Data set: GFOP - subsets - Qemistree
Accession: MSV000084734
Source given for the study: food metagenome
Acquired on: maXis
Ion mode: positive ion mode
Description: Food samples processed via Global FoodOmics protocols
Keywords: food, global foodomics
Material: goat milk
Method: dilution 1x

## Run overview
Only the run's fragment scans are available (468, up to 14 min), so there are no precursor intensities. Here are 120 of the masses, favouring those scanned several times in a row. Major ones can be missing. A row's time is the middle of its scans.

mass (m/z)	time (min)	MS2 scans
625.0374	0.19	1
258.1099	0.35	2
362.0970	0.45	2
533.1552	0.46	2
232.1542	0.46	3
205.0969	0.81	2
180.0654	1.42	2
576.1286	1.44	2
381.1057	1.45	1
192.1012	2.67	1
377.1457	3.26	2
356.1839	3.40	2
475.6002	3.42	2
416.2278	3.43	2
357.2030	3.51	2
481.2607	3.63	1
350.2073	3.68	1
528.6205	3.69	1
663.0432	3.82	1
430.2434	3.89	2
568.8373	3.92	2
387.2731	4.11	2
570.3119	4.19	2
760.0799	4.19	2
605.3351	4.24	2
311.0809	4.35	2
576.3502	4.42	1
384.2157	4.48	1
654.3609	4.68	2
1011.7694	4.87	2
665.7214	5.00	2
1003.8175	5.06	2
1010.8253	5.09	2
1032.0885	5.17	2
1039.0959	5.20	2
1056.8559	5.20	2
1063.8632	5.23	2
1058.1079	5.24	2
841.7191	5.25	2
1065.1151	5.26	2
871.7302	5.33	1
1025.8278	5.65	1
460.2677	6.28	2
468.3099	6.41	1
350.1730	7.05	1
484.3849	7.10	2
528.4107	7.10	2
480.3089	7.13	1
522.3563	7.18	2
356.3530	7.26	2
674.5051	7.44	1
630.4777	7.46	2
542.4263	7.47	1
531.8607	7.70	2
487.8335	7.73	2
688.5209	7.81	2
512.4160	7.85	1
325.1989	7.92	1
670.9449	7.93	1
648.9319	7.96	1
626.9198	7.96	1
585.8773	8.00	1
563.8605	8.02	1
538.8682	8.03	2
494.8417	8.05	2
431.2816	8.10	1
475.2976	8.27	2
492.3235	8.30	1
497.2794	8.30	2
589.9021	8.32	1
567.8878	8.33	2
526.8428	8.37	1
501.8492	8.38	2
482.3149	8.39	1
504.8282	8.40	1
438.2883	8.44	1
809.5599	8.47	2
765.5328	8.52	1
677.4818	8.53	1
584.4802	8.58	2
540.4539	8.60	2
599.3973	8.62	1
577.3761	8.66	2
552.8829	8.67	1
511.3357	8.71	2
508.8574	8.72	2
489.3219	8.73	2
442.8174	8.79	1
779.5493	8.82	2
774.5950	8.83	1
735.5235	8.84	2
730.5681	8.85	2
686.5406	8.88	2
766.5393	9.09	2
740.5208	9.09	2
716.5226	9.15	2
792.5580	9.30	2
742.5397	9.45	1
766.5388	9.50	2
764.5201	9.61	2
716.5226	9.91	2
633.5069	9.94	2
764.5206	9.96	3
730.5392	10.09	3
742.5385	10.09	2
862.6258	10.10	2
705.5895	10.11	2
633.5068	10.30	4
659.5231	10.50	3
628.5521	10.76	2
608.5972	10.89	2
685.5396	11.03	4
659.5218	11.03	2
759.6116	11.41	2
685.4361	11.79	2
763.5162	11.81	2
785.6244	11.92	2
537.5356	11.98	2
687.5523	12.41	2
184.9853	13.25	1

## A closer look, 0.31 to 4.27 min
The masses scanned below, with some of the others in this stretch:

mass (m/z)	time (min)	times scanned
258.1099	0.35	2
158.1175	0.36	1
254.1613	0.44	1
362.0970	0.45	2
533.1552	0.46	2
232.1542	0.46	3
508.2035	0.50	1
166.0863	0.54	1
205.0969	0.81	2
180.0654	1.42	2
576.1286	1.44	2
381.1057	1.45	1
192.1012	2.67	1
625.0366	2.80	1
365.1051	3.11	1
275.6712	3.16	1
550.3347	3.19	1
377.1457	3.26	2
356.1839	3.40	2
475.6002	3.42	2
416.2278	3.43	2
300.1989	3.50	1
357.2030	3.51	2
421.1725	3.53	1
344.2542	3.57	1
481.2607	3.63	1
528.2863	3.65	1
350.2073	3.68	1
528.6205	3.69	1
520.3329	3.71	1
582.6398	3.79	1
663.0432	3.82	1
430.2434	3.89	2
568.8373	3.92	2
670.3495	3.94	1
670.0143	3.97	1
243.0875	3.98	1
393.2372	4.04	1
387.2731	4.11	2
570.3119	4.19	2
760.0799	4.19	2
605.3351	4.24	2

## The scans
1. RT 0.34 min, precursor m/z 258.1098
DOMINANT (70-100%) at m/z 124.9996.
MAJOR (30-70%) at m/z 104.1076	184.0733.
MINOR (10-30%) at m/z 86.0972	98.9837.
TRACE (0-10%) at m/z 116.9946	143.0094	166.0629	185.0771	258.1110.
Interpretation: C8H20NO6P, seen as [M+H]+. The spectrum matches Glycero-3-phosphocholine, C[N+](C)(C)CCOP(=O)([O-])OCC(O)CO (MSI level 2). Stereochemistry is not determined.
Annotated peaks:
  86.0972 C5H12N+
  98.9837 H4O4P+
  104.1076 C5H14NO+ choline
  124.9996 C2H6O4P+
  166.0629 C5H13NO3P+ from *P(=O)([O-])OCC[N+](C)(C)C
  184.0733 C5H15NO4P+ phosphocholine head group
  258.1110 precursor

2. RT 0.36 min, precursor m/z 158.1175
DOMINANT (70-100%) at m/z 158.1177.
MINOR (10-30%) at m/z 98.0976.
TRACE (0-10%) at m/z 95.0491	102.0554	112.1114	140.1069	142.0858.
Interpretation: Ion C8H16NO2+, likely [M+H]+ of C8H15NO2; structure open.
Annotated peaks:
  95.0491 C6H7O+
  102.0554 C4H8NO2+ (loss of C4H8)
  112.1114 C7H14N+ (loss of CH2O2)
  140.1069 C8H14NO+ (loss of H2O)
  142.0858 C7H12NO2+ (loss of CH4)
  158.1177 precursor

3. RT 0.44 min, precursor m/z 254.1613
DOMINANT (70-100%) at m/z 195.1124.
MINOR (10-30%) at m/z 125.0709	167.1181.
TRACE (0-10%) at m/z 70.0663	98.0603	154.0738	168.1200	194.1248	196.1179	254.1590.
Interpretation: [M+H]+ of C11H19N5O2; a weak lead is Verpacamide A, NC(N)=NCCCC1NC(=O)C2CCCN2C1=O or something close to it.
Annotated peaks:
  125.0709 C6H9N2O+
  167.1181 C9H15N2O+ (loss of C2H5N3O)
  195.1124 C10H15N2O2+ (loss of CH5N3)
  254.1590 precursor

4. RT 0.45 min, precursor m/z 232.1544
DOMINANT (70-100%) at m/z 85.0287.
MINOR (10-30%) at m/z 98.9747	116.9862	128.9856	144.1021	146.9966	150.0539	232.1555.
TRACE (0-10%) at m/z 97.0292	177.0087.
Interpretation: [M+H]+ of CAR 4:0, C11H21NO4 (rule-based lipid annotation). The spectrum gives chain length, not branching or attachment site.
Annotated peaks:
  85.0287 C4H5O2+
  97.0292 C5H5O2+
  144.1021 C7H14NO2+ (loss of C4H8O2)
  232.1555 precursor

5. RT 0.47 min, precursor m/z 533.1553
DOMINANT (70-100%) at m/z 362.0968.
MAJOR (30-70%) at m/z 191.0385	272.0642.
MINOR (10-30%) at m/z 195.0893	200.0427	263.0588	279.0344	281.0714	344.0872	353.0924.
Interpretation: Neutral losses: C6H12O6 to 353.0924. Candidate ion formulas, none certain: C20H29N4O11S+ 0.17. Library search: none.

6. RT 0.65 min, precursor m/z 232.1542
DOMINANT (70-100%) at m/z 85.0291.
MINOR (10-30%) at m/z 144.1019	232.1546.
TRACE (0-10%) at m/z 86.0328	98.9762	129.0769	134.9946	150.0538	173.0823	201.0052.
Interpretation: acylcarnitine; CAR 4:0; C11H21NO4; [M+H]+. The spectrum gives chain length, not branching or attachment site.
Annotated peaks:
  85.0291 C4H5O2+
  144.1019 C7H14NO2+ (loss of C4H8O2)
  232.1546 precursor

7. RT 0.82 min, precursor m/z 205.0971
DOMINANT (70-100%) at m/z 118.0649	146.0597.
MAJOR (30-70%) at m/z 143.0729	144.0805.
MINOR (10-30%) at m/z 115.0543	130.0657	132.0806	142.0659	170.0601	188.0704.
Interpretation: [M+H]+ of Tryptophan (C11H12N2O2); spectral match. NC(Cc1c[nH]c2ccccc12)C(=O)O Regioisomers cannot be ruled out by MS2.
Annotated peaks:
  115.0543 C9H7+ (loss of C2H6N2O2)
  118.0649 C8H8N+ from *c1c[nH]c2ccccc12
  130.0657 C9H8N+ indolylmethyl (quinolinium)
  132.0806 C9H10N+ from *Cc1c[nH]c2ccccc12
  142.0659 C10H8N+ (loss of CH5NO2)
  143.0729 C10H9N+•
  144.0805 C10H10N+ (loss of CH3NO2)
  146.0597 C9H8NO+ (loss of C2H5NO)
  170.0601 C11H8NO+ (loss of H2O + NH3)
  188.0704 C11H10NO2+ (loss of NH3)

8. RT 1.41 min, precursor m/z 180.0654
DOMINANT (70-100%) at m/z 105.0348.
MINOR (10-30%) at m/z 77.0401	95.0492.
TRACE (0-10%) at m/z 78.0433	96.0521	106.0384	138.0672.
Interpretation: Ion formula probably C9H10NO3+. This spectrum alone may not be enough to confirm it.

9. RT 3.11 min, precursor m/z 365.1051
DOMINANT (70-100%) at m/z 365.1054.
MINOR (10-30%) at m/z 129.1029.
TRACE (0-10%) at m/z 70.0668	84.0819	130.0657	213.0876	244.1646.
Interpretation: Fragments with one fitting formula: 130.0657 C9H8N+, 129.1029 C6H13N2O+. No confident formula. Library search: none.

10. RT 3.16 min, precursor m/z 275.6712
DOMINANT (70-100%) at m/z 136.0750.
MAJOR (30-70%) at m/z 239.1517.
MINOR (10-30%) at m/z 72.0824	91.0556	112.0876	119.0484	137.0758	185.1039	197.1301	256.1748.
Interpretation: No confident formula. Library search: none.

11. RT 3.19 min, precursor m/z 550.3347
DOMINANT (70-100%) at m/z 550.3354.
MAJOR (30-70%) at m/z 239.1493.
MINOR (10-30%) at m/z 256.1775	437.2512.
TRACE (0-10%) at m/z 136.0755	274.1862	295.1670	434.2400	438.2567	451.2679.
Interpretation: Ion C26H44N7O6+, likely [M+H]+ of C26H43N7O6; structure open.
Structure candidates for C26H43N7O6 [M+H]+, most likely first:
  CC(C)CC(NC(=O)C(Cc1ccc(O)cc1)NC(=O)C(CCCN=C(N)N)NC(=O)C(N)C(C)C)C(=O)O, p=0.25
  CCC(C)C(NC(=O)C(Cc1ccc(O)cc1)NC(=O)C(CCCNC(=N)N)NC(=O)C(N)C(C)C)C(=O)O (in silico), p=0.09
  something else, p=0.66
Annotated peaks:
  136.0755 C8H10NO+
  256.1775 C11H22N5O2+
  295.1670 C16H19N6+
  434.2400 C21H32N5O5+
  437.2512 C20H33N6O5+
  550.3354 precursor

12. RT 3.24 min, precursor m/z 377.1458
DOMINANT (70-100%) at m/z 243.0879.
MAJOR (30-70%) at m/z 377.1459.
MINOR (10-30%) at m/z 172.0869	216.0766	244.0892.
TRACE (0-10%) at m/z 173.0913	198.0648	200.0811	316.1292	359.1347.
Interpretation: [M+H]+, C17H20N4O6, Cc1cc2nc3c(=O)[nH]c(=O)nc-3n(CC(O)C(O)C(O)CO)c2cc1C, Riboflavin [level 2].
Annotated peaks:
  172.0869 C10H10N3+
  200.0811 C11H10N3O+
  243.0879 C12H11N4O2+ from *n1c2nc(=O)[nH]c(=O)c-2nc2cc(C)c(C)cc21
  316.1292 C16H18N3O4+ (loss of CH3NO2)
  359.1347 C17H19N4O5+ (loss of H2O)
  377.1459 precursor

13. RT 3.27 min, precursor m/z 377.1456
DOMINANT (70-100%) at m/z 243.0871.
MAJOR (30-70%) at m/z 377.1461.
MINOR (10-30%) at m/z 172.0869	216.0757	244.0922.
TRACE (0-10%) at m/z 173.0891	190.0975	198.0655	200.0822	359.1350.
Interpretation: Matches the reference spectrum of Riboflavin. Formula C17H20N4O6, ion [M+H]+, structure Cc1cc2nc3c(=O)[nH]c(=O)nc-3n(CC(O)C(O)C(O)CO)c2cc1C. A positional isomer or stereoisomer could give the same spectrum.
Annotated peaks:
  172.0869 C10H10N3+
  198.0655 C11H8N3O+
  200.0822 C11H10N3O+
  359.1350 C17H19N4O5+ (loss of H2O)
  377.1461 precursor

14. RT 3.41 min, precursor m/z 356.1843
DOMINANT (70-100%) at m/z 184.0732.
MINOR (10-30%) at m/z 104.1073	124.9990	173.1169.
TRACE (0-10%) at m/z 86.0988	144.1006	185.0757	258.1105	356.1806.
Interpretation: Likely the lipid LPC 6:0 (C14H30NO7P, [M+H]+).
Annotated peaks:
  104.1073 C5H14NO+
  124.9990 C2H6O4P+
  173.1169 C9H17O3+
  184.0732 C5H15NO4P+
  356.1806 precursor

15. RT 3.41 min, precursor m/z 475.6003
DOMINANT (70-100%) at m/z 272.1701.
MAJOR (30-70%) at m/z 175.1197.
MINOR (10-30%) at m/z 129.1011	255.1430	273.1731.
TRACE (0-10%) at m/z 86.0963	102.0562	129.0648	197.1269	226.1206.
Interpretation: Fragments with one fitting formula: 86.0963 C5H12N+. No confident formula. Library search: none.

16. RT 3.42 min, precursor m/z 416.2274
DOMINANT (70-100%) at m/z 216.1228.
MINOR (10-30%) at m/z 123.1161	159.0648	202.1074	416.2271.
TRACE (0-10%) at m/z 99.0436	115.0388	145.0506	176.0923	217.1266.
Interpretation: Ion C20H34NO8+, likely [M+H]+ of C20H33NO8; structure open.
Structure candidates for C20H33NO8 [M+H]+, most likely first:
  COC(=O)CCC(=O)OCCN1C(C)(C)CC(OC(=O)CCC(=O)O)CC1(C)C (in silico), p=0.17
  something else, p=0.83
Annotated peaks:
  99.0436 C5H7O2+
  115.0388 C5H7O3+
  123.1161 C9H15+
  159.0648 C7H11O4+
  176.0923 C7H14NO4+
  202.1074 C9H16NO4+
  216.1228 C10H18NO4+
  416.2271 precursor

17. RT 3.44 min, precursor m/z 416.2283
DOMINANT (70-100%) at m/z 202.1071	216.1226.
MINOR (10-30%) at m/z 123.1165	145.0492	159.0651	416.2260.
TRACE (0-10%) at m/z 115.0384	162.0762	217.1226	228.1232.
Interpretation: Ion C20H34NO8+, likely [M+H]+ of C20H33NO8; structure open.
Structure candidates for C20H33NO8 [M+H]+, most likely first:
  COC(=O)CCC(=O)OC1CC(C)(C)N(CCOC(=O)CCC(=O)O)C(C)(C)C1 (in silico), p=0.21
  something else, p=0.79
Annotated peaks:
  115.0384 C5H7O3+
  123.1165 C9H15+
  145.0492 C6H9O4+
  159.0651 C7H11O4+
  162.0762 C6H12NO4+
  202.1071 C9H16NO4+
  216.1226 C10H18NO4+
  217.1226 C14H17O2+
  228.1232 C11H18NO4+
  416.2260 precursor

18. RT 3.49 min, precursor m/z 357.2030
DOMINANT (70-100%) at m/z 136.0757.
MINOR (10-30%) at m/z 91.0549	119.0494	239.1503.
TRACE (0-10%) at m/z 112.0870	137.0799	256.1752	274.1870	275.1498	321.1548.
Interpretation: Ion formula probably C20H30NaO4+. This spectrum alone may not be enough to confirm it. Some main peaks are unassigned, so the spectrum may be mixed.

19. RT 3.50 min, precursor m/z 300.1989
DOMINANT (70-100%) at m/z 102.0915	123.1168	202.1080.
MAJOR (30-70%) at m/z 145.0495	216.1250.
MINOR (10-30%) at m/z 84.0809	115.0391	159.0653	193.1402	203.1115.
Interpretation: Likely magnesium adduct ion: MgC12H31NO4Na+.

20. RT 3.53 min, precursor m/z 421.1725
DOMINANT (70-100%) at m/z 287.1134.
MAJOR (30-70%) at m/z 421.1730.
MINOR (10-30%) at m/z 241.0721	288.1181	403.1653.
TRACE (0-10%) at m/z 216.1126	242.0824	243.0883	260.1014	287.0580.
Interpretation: Ion C19H25N4O7+, likely [M+H]+ of C19H24N4O7; structure open. Class: Pteridines and derivatives.
Structure candidates for C19H24N4O7 [M+H]+, most likely first:
  Cc1cc2nc3c(=O)[nH]c(=O)nc-3n(CC(O)C(O)C(O)CO)c2cc1CCCO (in silico), p=0.08
  Cc1cc2nc3c(=O)n(C(C)O)c(=O)nc-3n(CC(O)C(O)C(O)CO)c2cc1C, p=0.04
  something else, p=0.88
Annotated peaks:
  216.1126 C12H14N3O+
  241.0721 C12H9N4O2+
  243.0883 C12H11N4O2+
  421.1730 precursor

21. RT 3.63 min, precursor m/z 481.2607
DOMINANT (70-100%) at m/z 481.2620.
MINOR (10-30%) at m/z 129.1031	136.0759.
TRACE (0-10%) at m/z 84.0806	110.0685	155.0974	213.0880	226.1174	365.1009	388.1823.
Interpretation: Fragments with one fitting formula: 136.0759 C8H10NO+, 84.0806 C5H10N+. No confident formula. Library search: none.

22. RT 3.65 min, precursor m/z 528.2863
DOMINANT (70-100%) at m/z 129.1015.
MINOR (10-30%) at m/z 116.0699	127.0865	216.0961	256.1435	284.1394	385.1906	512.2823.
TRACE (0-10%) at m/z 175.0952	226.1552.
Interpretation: Fragments with one fitting formula: 127.0865 C6H11N2O+, 116.0699 C5H10NO2+. Candidate ion formulas, none certain: C32H38N3O4+ 0.21. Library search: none.

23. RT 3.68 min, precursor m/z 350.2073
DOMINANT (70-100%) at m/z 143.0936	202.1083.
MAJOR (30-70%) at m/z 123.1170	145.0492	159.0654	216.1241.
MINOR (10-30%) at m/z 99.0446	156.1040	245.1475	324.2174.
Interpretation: Ion C18H28N3O4+, likely [M+H]+ of C18H27N3O4; structure open. This scan alone may not settle the call.
Annotated peaks:
  99.0446 C5H7O2+
  123.1170 C9H15+
  145.0492 C6H9O4+
  159.0654 C7H11O4+
  202.1083 C9H16NO4+
  216.1241 C10H18NO4+

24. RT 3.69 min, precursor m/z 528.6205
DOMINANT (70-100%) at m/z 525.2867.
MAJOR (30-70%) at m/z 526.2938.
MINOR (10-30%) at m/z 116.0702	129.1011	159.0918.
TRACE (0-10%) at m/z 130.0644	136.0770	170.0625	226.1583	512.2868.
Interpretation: Fragments with one fitting formula: 159.0918 C10H11N2+, 116.0702 C5H10NO2+. No confident formula. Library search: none.

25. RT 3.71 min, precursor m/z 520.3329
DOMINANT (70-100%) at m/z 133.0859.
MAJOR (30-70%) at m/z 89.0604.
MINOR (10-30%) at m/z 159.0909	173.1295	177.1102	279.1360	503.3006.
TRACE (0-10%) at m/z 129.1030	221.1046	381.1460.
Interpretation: [M+NH4]+ of C22H46O12; best candidate, uncertain: undecaethylene glycol, OCCOCCOCCOCCOCCOCCOCCOCCOCCOCCOCCO. This spectrum alone may not be enough to confirm it.
Structure candidates for C22H46O12 [M+NH4]+, most likely first:
  undecaethylene glycol, OCCOCCOCCOCCOCCOCCOCCOCCOCCOCCOCCO, p=0.51
  something else, p=0.49
Annotated peaks:
  89.0604 C4H9O2+
  133.0859 C6H13O3+

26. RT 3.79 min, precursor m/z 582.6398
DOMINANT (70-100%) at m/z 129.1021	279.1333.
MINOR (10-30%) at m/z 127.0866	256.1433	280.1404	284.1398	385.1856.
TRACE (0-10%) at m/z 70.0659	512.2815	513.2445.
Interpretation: Fragments with one fitting formula: 129.1021 C6H13N2O+, 127.0866 C6H11N2O+. No confident formula. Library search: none.

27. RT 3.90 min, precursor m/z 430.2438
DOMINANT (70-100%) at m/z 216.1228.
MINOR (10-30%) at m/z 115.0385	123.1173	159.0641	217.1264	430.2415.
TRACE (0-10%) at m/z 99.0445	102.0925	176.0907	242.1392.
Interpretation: Fragments with one fitting formula: 123.1173 C9H15+, 115.0385 C5H7O3+. No confident formula. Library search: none.

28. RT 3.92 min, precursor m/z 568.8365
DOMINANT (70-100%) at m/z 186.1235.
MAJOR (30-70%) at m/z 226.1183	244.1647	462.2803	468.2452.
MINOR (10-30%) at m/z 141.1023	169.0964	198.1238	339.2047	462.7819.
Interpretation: Fragments with one fitting formula: 141.1023 C7H13N2O+. No confident formula. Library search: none.

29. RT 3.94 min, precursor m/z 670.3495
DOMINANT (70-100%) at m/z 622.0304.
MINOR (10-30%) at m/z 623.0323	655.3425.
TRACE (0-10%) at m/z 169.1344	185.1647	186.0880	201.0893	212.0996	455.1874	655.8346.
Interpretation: Fragments with one fitting formula: 169.1344 C9H17N2O+. No confident formula. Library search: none.

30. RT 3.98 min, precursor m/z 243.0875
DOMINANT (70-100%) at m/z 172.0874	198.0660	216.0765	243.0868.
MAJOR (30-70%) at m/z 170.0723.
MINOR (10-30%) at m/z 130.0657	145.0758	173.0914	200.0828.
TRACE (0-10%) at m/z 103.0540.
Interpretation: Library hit: lumichrome; C12H10N4O2; [M+H]+; Cc1cc2nc3[nH]c(=O)[nH]c(=O)c3nc2cc1C.
Annotated peaks:
  103.0540 C8H7+
  130.0657 C9H8N+
  145.0758 C9H9N2+ (loss of C3H2N2O2)
  172.0874 C10H10N3+ (loss of C2HNO2)
  198.0660 C11H8N3O+ (loss of CH3NO)
  200.0828 C11H10N3O+ (loss of HNCO)
  216.0765 C11H10N3O2+ (loss of HCN)
  243.0868 precursor

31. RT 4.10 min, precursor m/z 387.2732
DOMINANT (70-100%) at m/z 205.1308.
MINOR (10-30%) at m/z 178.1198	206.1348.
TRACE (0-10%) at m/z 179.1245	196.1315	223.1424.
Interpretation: The ion is C20H36N4NaO2+.
Annotated peaks:
  178.1198 C9H17NNaO+
  205.1308 C10H18N2NaO+

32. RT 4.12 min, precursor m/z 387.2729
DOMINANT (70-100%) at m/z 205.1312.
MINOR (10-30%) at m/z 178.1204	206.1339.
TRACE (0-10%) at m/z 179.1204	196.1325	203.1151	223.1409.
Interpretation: The ion is C20H36N4NaO2+.
Annotated peaks:
  178.1204 C9H17NNaO+
  205.1312 C10H18N2NaO+

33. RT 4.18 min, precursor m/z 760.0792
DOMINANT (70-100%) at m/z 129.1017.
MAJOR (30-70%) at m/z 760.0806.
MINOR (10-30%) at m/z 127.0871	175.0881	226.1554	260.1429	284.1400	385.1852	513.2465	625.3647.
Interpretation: Fragments with one fitting formula: 127.0871 C6H11N2O+. No confident formula. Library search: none.

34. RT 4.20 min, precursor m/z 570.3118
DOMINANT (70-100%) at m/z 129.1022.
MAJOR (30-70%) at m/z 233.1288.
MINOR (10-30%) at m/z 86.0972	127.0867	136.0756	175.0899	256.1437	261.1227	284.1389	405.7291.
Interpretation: Fragments with one fitting formula: 136.0756 C8H10NO+, 129.1022 C6H13N2O+, 127.0867 C6H11N2O+. No confident formula. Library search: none.

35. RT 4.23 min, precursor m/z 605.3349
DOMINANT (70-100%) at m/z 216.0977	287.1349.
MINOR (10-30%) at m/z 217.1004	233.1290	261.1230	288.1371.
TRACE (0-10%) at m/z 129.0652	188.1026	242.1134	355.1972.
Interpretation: Fragments with one fitting formula: 129.0652 C5H9N2O2+. No confident formula. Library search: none.

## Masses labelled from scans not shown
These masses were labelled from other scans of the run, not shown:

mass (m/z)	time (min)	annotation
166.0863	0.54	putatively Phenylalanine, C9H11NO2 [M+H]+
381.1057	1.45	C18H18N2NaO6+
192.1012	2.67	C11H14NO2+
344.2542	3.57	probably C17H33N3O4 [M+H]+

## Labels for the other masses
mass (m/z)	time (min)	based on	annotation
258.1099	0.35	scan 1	putatively Glycero-3-phosphocholine, C8H20NO6P [M+H]+
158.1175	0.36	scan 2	probably C8H15NO2 [M+H]+
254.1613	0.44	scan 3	tentatively Verpacamide A or an isomer, C11H19N5O2 [M+H]+
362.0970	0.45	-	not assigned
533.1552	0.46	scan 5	not assigned
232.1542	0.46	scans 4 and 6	CAR 4:0, C11H21NO4 [M+H]+
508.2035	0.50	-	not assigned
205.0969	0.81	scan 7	putatively Tryptophan, C11H12N2O2 [M+H]+
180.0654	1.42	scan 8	tentatively C9H10NO3+
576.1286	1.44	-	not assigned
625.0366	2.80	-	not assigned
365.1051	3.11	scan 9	not assigned
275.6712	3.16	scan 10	not assigned
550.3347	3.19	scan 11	probably C26H43N7O6 [M+H]+
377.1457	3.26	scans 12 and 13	putatively Riboflavin, C17H20N4O6 [M+H]+
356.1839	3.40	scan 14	likely LPC 6:0, C14H30NO7P [M+H]+
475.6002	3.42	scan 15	not assigned
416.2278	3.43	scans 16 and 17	probably C20H33NO8 [M+H]+
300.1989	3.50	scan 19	probably a magnesium adduct ion
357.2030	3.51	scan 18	tentatively C20H30NaO4+ (the spectrum may be mixed)
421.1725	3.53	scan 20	probably C19H24N4O7 [M+H]+
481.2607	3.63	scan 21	not assigned
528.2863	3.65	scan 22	not assigned
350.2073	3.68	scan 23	probably C18H27N3O4 [M+H]+
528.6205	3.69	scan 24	not assigned
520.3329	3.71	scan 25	tentatively undecaethylene glycol, C22H46O12 [M+NH4]+, usually a lab contaminant
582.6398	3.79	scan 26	not assigned
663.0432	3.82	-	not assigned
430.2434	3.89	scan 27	not assigned
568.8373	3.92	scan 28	not assigned
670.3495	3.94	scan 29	not assigned
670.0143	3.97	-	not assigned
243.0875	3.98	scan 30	putatively lumichrome, C12H10N4O2 [M+H]+
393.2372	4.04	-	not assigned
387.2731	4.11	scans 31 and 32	C20H36N4NaO2+
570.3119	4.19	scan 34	not assigned
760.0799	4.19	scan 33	not assigned
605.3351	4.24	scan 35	not assigned